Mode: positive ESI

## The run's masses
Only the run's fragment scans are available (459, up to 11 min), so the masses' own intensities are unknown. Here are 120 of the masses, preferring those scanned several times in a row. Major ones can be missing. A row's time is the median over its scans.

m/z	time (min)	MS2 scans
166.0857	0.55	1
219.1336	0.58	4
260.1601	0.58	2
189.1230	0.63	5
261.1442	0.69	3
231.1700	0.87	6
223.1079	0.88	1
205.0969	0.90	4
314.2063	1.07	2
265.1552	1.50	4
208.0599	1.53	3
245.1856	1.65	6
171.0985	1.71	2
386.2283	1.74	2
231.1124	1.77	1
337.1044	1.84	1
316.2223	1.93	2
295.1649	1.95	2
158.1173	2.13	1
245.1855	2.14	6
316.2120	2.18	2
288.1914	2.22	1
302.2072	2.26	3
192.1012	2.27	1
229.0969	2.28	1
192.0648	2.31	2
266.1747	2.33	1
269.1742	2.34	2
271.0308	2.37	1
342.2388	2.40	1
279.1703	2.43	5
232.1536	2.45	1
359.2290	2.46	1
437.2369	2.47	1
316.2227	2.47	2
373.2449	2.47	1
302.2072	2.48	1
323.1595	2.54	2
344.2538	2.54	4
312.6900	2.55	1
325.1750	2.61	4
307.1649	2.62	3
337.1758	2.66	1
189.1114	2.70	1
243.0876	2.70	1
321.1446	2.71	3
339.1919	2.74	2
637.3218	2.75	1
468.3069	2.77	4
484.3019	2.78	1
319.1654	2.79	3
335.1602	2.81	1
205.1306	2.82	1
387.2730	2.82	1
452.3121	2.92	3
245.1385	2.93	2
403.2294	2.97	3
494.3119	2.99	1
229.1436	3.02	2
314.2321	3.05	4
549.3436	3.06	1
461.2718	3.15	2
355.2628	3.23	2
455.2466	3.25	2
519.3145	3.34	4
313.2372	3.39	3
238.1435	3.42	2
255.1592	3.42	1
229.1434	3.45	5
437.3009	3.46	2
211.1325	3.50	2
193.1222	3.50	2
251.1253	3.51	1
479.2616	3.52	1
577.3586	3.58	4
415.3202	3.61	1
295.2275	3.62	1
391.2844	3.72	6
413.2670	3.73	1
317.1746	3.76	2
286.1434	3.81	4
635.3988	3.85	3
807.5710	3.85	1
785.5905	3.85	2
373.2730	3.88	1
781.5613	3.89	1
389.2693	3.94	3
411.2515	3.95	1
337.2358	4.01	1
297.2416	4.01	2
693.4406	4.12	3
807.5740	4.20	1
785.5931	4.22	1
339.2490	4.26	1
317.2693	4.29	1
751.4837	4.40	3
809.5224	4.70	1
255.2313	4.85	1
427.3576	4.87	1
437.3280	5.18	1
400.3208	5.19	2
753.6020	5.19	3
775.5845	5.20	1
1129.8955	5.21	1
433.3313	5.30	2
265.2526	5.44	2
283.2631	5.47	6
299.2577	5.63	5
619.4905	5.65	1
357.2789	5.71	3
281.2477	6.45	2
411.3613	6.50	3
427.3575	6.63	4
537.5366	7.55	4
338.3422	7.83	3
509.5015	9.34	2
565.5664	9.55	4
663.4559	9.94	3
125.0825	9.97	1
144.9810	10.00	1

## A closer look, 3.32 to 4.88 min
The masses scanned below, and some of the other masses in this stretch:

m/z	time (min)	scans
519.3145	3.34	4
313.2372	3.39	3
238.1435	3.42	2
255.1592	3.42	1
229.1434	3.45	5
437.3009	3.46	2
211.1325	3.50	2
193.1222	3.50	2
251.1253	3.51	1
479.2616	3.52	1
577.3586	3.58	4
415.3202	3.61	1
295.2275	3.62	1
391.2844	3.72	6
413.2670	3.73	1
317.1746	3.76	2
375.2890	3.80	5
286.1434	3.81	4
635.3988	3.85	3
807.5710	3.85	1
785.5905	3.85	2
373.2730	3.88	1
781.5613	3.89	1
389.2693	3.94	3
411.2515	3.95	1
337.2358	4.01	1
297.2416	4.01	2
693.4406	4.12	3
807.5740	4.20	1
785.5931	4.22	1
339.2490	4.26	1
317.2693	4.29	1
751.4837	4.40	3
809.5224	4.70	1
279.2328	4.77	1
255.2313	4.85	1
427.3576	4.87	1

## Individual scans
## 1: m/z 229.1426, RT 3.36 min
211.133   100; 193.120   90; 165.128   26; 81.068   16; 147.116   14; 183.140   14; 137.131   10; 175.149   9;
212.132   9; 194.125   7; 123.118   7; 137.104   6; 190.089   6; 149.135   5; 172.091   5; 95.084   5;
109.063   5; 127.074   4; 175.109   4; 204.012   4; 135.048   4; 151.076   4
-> The ion is C12H21O4+. This scan alone may not settle the call.
Fragment ions: 137.131 = C10H17+ (C2H4O4 lost); 147.116 = C11H15+; 165.128 = C11H17O+ (CH2O2 + H2O lost); 211.133 = C12H19O3+ (H2O lost)

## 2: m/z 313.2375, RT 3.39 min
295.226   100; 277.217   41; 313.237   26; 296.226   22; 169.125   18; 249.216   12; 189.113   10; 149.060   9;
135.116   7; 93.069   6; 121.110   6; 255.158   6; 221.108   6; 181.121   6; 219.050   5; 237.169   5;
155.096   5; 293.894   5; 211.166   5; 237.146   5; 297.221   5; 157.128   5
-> C18H33O4+; most likely C18H32O4 as [M+H]+. No structure assigned.
Fragment ions: 93.069 = C7H9+; 135.116 = C10H15+; 149.060 = C9H9O2+; 181.121 = C11H17O2+; 189.113 = C9H17O4+; 255.158 = C14H23O4+ (C4H10 lost); 277.217 = C18H29O2+ (2 H2O lost); 295.226 = C18H31O3+ (H2O lost); 313.237 = precursor

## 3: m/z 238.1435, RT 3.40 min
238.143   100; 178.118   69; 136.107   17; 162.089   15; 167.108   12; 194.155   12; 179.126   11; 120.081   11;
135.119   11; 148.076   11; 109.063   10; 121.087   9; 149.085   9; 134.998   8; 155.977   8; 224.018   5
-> Ion formula probably C13H20NO3+.

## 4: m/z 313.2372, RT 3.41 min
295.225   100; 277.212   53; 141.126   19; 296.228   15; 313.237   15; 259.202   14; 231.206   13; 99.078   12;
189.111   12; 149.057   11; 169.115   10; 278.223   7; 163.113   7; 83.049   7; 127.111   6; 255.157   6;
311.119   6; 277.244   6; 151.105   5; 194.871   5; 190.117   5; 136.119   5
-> C18H33O4+; most likely C18H32O4 as [M+H]+. No structure assigned.

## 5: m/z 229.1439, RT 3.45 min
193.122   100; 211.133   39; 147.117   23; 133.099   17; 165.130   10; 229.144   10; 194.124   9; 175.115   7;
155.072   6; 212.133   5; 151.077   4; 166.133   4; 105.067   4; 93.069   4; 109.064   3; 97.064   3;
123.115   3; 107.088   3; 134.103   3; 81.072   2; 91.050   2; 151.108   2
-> The ion is C12H21O4+. This scan alone may not settle the call.
Fragment ions: 147.117 = C11H15+; 193.122 = C12H17O2+ (2 H2O lost); 211.133 = C12H19O3+ (H2O lost); 229.144 = precursor

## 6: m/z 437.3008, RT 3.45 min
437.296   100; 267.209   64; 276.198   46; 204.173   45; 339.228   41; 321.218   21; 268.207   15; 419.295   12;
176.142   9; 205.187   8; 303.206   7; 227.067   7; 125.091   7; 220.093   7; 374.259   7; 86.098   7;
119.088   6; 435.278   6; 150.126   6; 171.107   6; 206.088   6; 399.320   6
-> Unassigned.

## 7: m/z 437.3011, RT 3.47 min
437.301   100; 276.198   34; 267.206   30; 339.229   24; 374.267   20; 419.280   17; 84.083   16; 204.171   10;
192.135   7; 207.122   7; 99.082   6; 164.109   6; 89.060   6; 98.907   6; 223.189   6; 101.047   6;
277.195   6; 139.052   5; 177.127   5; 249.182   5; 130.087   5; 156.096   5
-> Low-mass fragments fit 89.060 C4H9O2+.

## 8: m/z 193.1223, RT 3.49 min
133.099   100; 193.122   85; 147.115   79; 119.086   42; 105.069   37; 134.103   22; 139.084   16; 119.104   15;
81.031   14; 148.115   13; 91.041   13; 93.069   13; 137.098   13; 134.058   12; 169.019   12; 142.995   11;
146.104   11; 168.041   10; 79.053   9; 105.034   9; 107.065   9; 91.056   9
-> The ion is C12H17O2+. Much of the strong signal is not assigned to this ion.

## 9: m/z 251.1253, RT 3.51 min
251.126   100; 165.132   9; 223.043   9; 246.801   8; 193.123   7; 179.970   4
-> Ion formula probably C12H20NaO4+.

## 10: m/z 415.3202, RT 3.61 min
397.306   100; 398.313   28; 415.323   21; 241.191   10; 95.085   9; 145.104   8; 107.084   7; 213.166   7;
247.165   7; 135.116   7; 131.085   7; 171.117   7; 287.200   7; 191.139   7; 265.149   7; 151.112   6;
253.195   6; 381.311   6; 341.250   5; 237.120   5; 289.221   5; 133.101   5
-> The ion is C27H43O3+. This scan alone may not settle the call.

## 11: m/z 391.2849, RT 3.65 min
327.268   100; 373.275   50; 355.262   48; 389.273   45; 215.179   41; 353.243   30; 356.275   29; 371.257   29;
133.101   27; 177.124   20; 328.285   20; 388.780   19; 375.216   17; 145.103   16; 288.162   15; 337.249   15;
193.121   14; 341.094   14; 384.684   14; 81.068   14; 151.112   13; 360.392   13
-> The ion is C24H39O4+.

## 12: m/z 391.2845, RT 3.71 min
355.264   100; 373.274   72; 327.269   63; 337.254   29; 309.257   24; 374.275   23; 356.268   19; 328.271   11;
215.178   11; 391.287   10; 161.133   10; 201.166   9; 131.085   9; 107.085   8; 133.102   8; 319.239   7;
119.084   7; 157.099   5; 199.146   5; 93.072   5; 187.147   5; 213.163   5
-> Tentatively 12-Ketolithocholic acid, CC(CCC(=O)O)C1CCC2C3CCC4CC(O)CCC4(C)C3CC(=O)C12C (C24H38O4, [M+H]+).
Fragment ions: 107.085 = C8H11+; 131.085 = C10H11+; 133.102 = C10H13+; 187.147 = C14H19+; 213.163 = C16H21+; 215.178 = C16H23+; 309.257 = C23H33+; 327.269 = C23H35O+ (CH2O2 + H2O lost); 337.254 = C24H33O+ (3 H2O lost); 355.264 = C24H35O2+ (2 H2O lost); 373.274 = C24H37O3+ (H2O lost); 391.287 = precursor
Structure candidates for C24H38O4 [M+H]+, most likely first: 12-Ketolithocholic acid, CC(CCC(=O)O)C1CCC2C3CCC4CC(O)CCC4(C)C3CC(=O)C12C (0.58); CC(CCC(=O)O)C1CCC2C3CCC4CCCCC4(C)C3C(=O)C(O)C12C (0.07); 3beta-Hydroxy-11-oxo-5beta-cholan-24-oic Acid, CC(CCC(=O)O)C1CCC2C3CCC4CC(O)CCC4(C)C3C(=O)CC12C (0.04); 3a,7k-chenodeoxy-cholic-acid, CC(CCC(=O)O)C1CCC2C3C(=O)CC4CC(O)CCC4(C)C3CCC12C (0.04); 7beta-Hydroxy-12-oxo-5beta-cholan-24-oic Acid, CC(CCC(=O)O)C1CCC2C3C(O)CC4CCCCC4(C)C3CC(=O)C12C (0.04); something else (0.23)

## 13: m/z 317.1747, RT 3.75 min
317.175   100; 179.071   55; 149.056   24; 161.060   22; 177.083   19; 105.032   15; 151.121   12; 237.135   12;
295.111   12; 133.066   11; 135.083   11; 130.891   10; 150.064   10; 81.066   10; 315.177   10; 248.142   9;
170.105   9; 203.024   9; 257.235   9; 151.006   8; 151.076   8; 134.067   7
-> C19H25O4+; most likely C19H24O4 as [M+H]+. No structure assigned.

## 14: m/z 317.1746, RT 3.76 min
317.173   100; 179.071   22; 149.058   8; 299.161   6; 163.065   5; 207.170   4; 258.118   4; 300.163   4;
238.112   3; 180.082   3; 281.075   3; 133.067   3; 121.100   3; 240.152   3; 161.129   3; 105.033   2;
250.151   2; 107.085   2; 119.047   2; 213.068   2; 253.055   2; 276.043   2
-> The ion is C19H25O4+.

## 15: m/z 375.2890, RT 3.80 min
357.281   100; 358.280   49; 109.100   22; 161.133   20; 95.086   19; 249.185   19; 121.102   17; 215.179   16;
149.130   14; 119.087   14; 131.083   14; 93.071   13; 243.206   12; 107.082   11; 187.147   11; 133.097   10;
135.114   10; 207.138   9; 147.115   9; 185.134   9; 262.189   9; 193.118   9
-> The ion is C24H39O3+.

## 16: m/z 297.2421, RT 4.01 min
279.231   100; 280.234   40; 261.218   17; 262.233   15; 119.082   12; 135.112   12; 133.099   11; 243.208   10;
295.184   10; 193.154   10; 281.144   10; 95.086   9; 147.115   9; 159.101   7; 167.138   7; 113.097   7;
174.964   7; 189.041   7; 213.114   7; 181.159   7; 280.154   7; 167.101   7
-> The ion is C18H33O3+.

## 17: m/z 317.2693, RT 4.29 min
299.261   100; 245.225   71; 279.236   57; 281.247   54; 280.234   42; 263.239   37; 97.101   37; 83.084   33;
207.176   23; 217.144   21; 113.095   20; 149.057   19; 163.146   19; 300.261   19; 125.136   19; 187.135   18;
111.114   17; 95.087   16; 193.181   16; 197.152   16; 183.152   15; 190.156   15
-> Ion formula probably C18H37O4+. Much of the strong signal is not assigned to this ion.

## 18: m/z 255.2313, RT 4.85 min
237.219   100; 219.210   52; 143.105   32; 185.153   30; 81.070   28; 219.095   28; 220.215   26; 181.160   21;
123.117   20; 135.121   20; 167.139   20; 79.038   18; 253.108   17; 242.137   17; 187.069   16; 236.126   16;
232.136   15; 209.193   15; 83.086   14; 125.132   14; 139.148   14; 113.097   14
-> The ion is C16H31O2+. Much of the strong signal is not assigned to this ion.

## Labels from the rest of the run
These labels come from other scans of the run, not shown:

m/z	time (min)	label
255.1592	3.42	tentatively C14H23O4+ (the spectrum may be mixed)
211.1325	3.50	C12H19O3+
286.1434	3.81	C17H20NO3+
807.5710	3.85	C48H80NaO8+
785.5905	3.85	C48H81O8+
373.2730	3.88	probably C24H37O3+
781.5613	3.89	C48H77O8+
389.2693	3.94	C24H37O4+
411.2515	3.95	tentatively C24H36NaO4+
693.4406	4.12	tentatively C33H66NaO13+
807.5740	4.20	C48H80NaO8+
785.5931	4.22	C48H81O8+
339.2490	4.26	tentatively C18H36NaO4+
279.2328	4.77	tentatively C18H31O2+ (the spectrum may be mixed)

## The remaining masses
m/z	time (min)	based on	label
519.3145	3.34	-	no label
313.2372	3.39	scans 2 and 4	probably C18H32O4 [M+H]+
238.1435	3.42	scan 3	tentatively C13H20NO3+
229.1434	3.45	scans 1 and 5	probably C12H21O4+
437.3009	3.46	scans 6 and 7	no label
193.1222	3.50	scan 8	probably C12H17O2+ (the spectrum may be mixed)
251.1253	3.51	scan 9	tentatively C12H20NaO4+
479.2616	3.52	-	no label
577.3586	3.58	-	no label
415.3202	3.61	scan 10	probably C27H43O3+
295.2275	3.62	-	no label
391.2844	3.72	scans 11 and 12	tentatively 12-Ketolithocholic acid, C24H38O4 [M+H]+
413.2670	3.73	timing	probably [M+Na]+ of the molecule that gives 391.2844 (tentatively 12-Ketolithocholic acid)
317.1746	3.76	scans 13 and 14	probably C19H24O4 [M+H]+
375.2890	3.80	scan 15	probably C24H39O3+
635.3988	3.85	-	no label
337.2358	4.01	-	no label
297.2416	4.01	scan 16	probably C18H33O3+
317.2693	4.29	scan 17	tentatively C18H37O4+ (the spectrum may be mixed)
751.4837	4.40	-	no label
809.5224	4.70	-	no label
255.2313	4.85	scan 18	probably C16H31O2+ (the spectrum may be mixed)
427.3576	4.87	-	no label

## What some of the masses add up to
- At 3.72 min, 2 masses probably come from one molecule, tentatively 12-Ketolithocholic acid (C24H38O4): 391.2844 [M+H]+ and 413.2670 [M+Na]+.